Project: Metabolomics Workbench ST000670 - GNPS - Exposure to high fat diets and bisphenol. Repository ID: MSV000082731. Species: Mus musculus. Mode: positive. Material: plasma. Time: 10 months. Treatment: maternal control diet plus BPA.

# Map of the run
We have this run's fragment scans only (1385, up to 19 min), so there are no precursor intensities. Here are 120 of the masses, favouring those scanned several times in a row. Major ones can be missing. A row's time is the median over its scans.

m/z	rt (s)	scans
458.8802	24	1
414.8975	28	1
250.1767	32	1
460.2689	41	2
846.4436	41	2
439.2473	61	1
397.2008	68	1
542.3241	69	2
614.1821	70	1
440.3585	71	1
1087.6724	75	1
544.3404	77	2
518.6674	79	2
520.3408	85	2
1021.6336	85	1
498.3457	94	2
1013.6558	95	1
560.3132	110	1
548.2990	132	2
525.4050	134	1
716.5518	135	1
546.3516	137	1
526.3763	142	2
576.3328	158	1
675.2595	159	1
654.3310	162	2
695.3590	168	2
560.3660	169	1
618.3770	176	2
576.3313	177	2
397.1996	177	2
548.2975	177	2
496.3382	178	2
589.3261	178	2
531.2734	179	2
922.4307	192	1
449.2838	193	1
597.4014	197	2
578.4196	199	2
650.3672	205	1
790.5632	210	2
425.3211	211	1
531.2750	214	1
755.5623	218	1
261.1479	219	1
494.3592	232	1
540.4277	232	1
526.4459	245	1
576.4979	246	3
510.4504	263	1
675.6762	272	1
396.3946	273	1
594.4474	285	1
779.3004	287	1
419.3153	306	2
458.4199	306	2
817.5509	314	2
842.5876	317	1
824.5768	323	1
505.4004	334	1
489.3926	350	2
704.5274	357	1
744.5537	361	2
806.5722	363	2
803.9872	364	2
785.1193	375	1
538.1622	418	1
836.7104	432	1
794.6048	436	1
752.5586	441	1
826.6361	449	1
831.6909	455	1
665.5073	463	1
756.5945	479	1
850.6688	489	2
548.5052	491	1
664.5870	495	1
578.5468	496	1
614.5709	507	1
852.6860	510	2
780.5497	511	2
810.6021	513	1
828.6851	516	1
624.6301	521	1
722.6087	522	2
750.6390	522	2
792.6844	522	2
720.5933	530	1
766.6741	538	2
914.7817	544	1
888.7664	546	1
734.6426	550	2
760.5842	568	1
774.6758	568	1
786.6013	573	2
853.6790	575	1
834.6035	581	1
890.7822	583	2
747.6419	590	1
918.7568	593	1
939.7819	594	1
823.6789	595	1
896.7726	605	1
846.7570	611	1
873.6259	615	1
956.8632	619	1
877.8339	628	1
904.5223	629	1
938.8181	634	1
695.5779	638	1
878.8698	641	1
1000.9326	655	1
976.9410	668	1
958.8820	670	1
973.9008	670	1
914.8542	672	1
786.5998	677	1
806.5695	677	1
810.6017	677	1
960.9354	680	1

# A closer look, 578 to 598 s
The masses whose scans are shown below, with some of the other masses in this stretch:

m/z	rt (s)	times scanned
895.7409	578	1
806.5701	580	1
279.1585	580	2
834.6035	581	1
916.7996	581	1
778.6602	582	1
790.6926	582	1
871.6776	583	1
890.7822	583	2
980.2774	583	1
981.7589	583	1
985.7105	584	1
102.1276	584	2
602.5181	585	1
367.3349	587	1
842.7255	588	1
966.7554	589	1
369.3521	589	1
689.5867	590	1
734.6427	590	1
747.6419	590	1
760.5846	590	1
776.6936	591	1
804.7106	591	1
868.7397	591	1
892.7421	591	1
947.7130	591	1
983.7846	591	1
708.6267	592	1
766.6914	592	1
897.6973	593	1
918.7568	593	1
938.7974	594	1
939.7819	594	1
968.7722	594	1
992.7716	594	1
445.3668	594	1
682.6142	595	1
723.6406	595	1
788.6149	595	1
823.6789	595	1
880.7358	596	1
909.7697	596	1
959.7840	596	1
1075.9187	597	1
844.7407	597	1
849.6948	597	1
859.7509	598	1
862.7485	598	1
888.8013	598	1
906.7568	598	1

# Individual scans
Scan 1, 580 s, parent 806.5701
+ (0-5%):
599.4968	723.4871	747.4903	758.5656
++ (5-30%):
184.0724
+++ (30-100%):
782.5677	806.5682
Ion formula C46H81NO8P+; adduct and structure open.

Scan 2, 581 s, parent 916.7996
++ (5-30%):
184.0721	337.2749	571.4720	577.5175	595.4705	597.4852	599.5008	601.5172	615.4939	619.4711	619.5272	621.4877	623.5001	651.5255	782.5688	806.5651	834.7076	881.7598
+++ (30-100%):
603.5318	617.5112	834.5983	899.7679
Ion formula C57H106NO7+; adduct and structure open. Estimated probability 0.99. Likely class: Glycerolipids.
Peak assignments: 337.2749 C21H37O3+; 571.4720 C37H63O4+; 577.5175 C37H69O4+; 599.5008 C39H67O4+; 601.5172 C39H69O4+; 603.5318 C39H71O4+; 615.4939 C39H67O5+; 617.5112 C39H69O5+; 619.5272 C39H71O5+; 834.7076 C55H94O5+•; 881.7598 C57H101O6+ loss of H2O + NH3; 899.7679 C57H103O7+ loss of NH3

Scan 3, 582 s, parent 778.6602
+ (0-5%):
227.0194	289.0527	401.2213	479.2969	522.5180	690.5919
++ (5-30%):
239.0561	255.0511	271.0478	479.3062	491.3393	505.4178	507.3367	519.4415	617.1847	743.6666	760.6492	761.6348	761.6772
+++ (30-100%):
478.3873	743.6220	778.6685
Precursor loses NH3 to 761.6348, H2O + NH3 to 743.6220.

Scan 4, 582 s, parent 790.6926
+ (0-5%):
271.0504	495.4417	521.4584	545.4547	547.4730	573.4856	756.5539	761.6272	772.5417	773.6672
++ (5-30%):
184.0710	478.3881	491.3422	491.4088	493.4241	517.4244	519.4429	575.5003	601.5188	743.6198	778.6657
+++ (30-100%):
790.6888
Precursor ion composition C49H92NO6+; no structure assigned.
Peak assignments: 478.3881 C29H52NO4+; 491.4088 C31H55O4+; 493.4241 C31H57O4+; 495.4417 C31H59O4+; 517.4244 C33H57O4+; 519.4429 C33H59O4+; 521.4584 C33H61O4+; 545.4547 C35H61O4+; 547.4730 C35H63O4+; 573.4856 C37H65O4+; 575.5003 C37H67O4+; 601.5188 C39H69O4+; 773.6672 C49H89O6+ loss of NH3; 790.6888 precursor

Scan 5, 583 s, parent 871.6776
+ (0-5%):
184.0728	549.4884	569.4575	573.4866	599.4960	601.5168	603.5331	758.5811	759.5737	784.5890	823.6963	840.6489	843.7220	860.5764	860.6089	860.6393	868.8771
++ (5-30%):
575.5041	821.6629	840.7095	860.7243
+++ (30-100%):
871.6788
Ion formula probably C55H92NaO6+. Estimated probability 0.60.
Peak assignments: 599.4960 C37H68NaO4+; 871.6788 precursor

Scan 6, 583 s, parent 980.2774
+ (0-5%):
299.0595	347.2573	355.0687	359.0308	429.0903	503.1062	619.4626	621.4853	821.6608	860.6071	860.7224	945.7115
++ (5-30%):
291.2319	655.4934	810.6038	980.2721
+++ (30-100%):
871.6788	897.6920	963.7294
Reads as siloxane background ion. This scan alone may not settle the call. Estimated probability 0.93.

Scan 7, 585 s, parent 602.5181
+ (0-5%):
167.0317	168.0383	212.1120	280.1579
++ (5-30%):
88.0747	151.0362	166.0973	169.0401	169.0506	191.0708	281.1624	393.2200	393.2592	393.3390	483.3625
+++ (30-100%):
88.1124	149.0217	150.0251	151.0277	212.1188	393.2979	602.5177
By mass alone: 88.1124 C5H14N+, 88.0747 C4H10NO+.

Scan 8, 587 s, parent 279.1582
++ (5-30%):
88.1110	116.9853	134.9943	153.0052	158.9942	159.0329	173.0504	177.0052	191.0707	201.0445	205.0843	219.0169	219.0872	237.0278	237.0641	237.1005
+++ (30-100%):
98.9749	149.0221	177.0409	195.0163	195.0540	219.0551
Ion C16H23O4+, likely [M+H]+ of C16H22O4; structure open. Much of the strong signal is not assigned to this ion.

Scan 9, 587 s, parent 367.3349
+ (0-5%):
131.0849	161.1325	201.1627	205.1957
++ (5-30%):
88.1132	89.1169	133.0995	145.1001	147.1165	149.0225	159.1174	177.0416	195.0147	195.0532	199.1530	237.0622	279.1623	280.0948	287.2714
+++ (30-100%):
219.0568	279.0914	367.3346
Ion formula probably C27H43+. This scan alone may not settle the call.

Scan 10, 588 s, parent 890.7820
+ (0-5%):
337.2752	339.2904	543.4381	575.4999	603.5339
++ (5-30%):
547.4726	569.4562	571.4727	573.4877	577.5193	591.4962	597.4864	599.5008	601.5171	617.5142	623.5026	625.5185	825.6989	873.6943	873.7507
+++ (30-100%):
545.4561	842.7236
Ion formula probably C55H104NO7+. Estimated probability 0.55. Likely class: Carboxylic acids and derivatives.
Peak assignments: 339.2904 C21H39O3+; 545.4561 C35H61O4+; 547.4726 C35H63O4+; 573.4877 C37H65O4+; 575.4999 C37H67O4+; 577.5193 C37H69O4+; 591.4962 C37H67O5+; 601.5171 C39H69O4+; 617.5142 C39H69O5+; 842.7236 C53H96NO6+; 873.7507 C55H101O7+ loss of NH3

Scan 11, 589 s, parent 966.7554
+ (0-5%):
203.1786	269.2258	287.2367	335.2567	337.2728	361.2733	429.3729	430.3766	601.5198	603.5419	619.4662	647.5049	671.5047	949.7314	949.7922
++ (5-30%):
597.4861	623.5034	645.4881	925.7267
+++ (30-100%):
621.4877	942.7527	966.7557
Ion formula C63H100NO6+; adduct and structure open.

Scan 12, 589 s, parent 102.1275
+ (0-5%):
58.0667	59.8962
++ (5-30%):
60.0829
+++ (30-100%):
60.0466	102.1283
Ion formula probably C6H16N+.

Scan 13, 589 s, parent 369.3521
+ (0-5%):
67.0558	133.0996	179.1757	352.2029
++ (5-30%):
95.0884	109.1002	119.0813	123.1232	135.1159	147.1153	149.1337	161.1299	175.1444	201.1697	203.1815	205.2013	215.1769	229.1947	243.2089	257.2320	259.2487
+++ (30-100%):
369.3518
Ion formula C27H45+; adduct and structure open.

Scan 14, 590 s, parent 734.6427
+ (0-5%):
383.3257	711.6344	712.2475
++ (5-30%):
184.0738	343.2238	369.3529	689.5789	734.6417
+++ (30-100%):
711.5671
Ion formula probably C49H84NO3+. Much of the strong signal is not assigned to this ion.

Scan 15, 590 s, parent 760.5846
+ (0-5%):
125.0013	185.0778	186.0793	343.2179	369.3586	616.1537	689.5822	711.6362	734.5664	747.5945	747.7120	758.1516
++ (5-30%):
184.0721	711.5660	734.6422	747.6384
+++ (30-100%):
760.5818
Lipid: PC 34:1 (C42H82NO8P, [M+H]+). Sum composition; the individual chains are not resolved.
Peak assignments: 184.0721 C5H15NO4P+; 689.5822 C40H82O6P+ loss of C2HNO2; 734.5664 C40H81NO8P+ loss of C2H2; 760.5818 precursor

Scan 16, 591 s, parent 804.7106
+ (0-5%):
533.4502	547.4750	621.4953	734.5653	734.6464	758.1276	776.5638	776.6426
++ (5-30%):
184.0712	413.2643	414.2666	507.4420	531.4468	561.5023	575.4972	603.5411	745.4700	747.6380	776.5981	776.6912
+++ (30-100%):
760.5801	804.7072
Ion formula probably C50H94NO6+.

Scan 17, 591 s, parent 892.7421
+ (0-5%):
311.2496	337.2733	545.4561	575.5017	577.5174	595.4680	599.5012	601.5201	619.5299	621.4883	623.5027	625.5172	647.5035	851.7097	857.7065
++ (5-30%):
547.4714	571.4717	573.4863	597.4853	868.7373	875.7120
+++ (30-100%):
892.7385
Ion formula C57H98NO6+; adduct and structure open. Estimated probability 0.99. Likely class: Glycerolipids.
Peak assignments: 337.2733 C21H37O3+; 545.4561 C35H61O4+; 547.4714 C35H63O4+; 571.4717 C37H63O4+; 573.4863 C37H65O4+; 575.5017 C37H67O4+; 577.5174 C37H69O4+; 595.4680 C39H63O4+; 597.4853 C39H65O4+; 599.5012 C39H67O4+; 601.5201 C39H69O4+; 619.5299 C39H71O5+; 621.4883 C41H65O4+; 623.5027 C41H67O4+; 625.5172 C41H69O4+; 647.5035 C43H67O4+; 851.7097 C55H95O6+ loss of C2H3N; 857.7065 C57H93O5+ loss of H2O + NH3; 875.7120 C57H95O6+ loss of NH3; 892.7385 precursor

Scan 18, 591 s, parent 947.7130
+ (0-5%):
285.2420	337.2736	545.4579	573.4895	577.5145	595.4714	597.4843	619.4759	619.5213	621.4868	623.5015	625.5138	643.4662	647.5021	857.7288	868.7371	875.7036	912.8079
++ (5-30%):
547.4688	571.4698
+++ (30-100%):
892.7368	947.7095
Ion formula probably C61H96NaO6+.

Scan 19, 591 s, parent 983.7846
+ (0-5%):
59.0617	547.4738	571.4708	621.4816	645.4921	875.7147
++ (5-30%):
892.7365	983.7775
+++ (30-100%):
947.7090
Ion formula probably C63H103N2O6+. Another ion of the same compound would help confirm this. Much of the strong signal is not assigned to this ion.

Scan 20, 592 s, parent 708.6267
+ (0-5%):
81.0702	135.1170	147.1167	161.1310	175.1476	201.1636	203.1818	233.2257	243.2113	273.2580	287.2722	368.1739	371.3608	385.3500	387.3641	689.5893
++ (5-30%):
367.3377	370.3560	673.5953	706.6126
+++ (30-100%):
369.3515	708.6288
Ion C47H82NO3+, likely [M+NH4]+ of C47H78O3; structure open. Estimated probability 0.89.
Peak assignments: 367.3377 C27H43+; 369.3515 C27H45+; 673.5953 C47H77O2+ loss of H2O + NH3; 708.6288 precursor

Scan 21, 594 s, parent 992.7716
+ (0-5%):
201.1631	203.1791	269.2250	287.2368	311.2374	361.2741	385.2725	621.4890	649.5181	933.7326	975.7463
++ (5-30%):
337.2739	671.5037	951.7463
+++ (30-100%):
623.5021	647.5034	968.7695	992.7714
Ion formula C65H102NO6+; adduct and structure open.

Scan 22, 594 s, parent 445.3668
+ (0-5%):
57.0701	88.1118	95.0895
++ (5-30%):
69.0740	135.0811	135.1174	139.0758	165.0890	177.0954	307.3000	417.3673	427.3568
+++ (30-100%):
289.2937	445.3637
Ion formula probably C29H49O3+. This scan alone may not settle the call.

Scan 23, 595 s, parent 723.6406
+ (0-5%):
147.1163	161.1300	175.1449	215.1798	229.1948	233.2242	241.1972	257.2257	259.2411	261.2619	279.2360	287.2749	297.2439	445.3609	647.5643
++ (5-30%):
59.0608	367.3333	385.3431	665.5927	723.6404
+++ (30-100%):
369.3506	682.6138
Ion formula probably C47H83N2O3+. Another ion of the same compound would help confirm this. Estimated probability 0.55.
Peak assignments: 59.0608 C2H7N2+; 147.1163 C11H15+; 369.3506 C27H45+; 385.3431 C22H45N2O3+; 665.5927 C44H77N2O2+ loss of C3H6O; 682.6138 C45H80NO3+ loss of C2H3N; 723.6404 precursor

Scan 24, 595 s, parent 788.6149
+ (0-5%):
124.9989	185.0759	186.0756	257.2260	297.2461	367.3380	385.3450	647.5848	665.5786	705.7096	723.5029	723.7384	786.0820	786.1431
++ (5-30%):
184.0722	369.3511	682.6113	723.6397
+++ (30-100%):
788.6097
phosphatidylcholine; PC 36:1; C44H86NO8P; [M+H]+.
Peak assignments: 184.0722 C5H15NO4P+; 367.3380 C27H43+; 369.3511 C27H45+; 385.3450 C27H45O+; 788.6097 precursor

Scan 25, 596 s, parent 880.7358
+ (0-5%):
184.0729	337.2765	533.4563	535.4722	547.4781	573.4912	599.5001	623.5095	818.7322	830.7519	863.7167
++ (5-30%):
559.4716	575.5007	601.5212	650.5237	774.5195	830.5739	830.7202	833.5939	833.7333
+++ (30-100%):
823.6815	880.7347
Ion formula probably C56H98NO6+.
Peak assignments: 533.4563 C34H61O4+; 535.4722 C34H63O4+; 559.4716 C36H63O4+; 575.5007 C37H67O4+; 599.5001 C39H67O4+; 818.7322 C55H96NO3+ loss of CH2O3; 823.6815 C53H91O6+ loss of C3H7N; 830.7202 C52H96NO6+ loss of C4H2; 863.7167 C56H95O6+ loss of NH3; 880.7347 precursor

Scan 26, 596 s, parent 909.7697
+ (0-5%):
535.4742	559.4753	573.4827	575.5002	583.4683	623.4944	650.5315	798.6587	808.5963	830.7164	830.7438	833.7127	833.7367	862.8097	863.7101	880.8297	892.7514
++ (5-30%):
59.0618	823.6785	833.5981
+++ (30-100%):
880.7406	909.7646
Ion formula probably C57H101N2O6+. Another ion of the same compound would help confirm this. Estimated probability 0.81.
Peak assignments: 623.4944 C36H67N2O6+; 650.5315 C39H72NO6+; 823.6785 C53H91O6+ loss of C4H10N2; 833.7127 C54H93N2O4+ loss of C3H8O2; 863.7101 C56H95O6+ loss of CH6N2; 880.7406 C56H98NO6+ loss of CH3N; 909.7646 precursor

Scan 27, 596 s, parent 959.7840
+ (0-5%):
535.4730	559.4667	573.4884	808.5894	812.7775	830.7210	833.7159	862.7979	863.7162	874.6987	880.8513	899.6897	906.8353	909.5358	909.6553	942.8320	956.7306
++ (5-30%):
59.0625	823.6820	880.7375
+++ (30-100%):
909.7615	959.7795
Ion formula C61H103N2O6+; adduct and structure open. Another ion of the same compound would help confirm this. Estimated probability 0.96.
Peak assignments: 823.6820 C53H91O6+; 880.7375 C56H98NO6+ loss of C5H5N; 909.7615 C57H101N2O6+ loss of C4H2; 959.7795 precursor

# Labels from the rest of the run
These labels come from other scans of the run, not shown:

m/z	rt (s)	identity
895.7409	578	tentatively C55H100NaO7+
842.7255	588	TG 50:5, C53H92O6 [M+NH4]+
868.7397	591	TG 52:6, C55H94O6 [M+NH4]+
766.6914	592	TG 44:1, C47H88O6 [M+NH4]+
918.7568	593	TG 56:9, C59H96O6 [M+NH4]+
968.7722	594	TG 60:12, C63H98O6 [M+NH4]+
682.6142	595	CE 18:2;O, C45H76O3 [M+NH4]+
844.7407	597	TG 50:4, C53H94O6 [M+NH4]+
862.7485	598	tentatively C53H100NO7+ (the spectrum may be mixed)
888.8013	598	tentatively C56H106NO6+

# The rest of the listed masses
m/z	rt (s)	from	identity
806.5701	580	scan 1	probably C46H81NO8P+
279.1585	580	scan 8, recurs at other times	probably C16H22O4 [M+H]+ (the spectrum may be mixed) (perhaps background, or a peak's tail)
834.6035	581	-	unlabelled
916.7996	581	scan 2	C57H106NO7+
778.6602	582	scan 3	unlabelled
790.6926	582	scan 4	C49H92NO6+
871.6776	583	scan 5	tentatively C55H92NaO6+
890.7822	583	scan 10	tentatively C55H104NO7+
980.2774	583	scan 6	probably a siloxane background ion
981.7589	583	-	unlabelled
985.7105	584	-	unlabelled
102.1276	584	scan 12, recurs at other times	tentatively C6H16N+ (perhaps background, or a peak's tail)
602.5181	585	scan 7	unlabelled
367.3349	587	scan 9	tentatively C27H43+
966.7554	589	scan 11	probably C63H100NO6+
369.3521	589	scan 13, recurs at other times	probably C27H45+ (perhaps background, or a peak's tail)
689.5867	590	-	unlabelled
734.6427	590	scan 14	tentatively C49H84NO3+ (the spectrum may be mixed)
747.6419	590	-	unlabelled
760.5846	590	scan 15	PC 34:1, C42H82NO8P [M+H]+
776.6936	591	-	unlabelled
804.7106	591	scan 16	tentatively C50H94NO6+
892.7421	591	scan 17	C57H98NO6+
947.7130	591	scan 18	tentatively C61H96NaO6+
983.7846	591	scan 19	tentatively C63H103N2O6+ (the spectrum may be mixed)
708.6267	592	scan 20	probably C47H78O3 [M+NH4]+
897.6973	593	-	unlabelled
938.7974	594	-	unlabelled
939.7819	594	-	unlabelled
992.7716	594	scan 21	probably C65H102NO6+
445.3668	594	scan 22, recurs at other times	tentatively C29H49O3+ (perhaps background, or a peak's tail)
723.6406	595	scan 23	tentatively C47H83N2O3+
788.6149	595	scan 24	PC 36:1, C44H86NO8P [M+H]+
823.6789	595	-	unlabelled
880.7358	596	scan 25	tentatively C56H98NO6+
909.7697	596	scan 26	tentatively C57H101N2O6+
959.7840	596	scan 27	probably C61H103N2O6+
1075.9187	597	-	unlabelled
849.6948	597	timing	probably [M+Na]+ of the molecule that gives 844.7407 (TG 50:4)
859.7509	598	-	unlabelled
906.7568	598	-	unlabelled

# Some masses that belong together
- At 597 s, 2 masses probably come from one molecule, TG 50:4 (C53H94O6): 844.7407 [M+NH4]+ and 849.6948 [M+Na]+.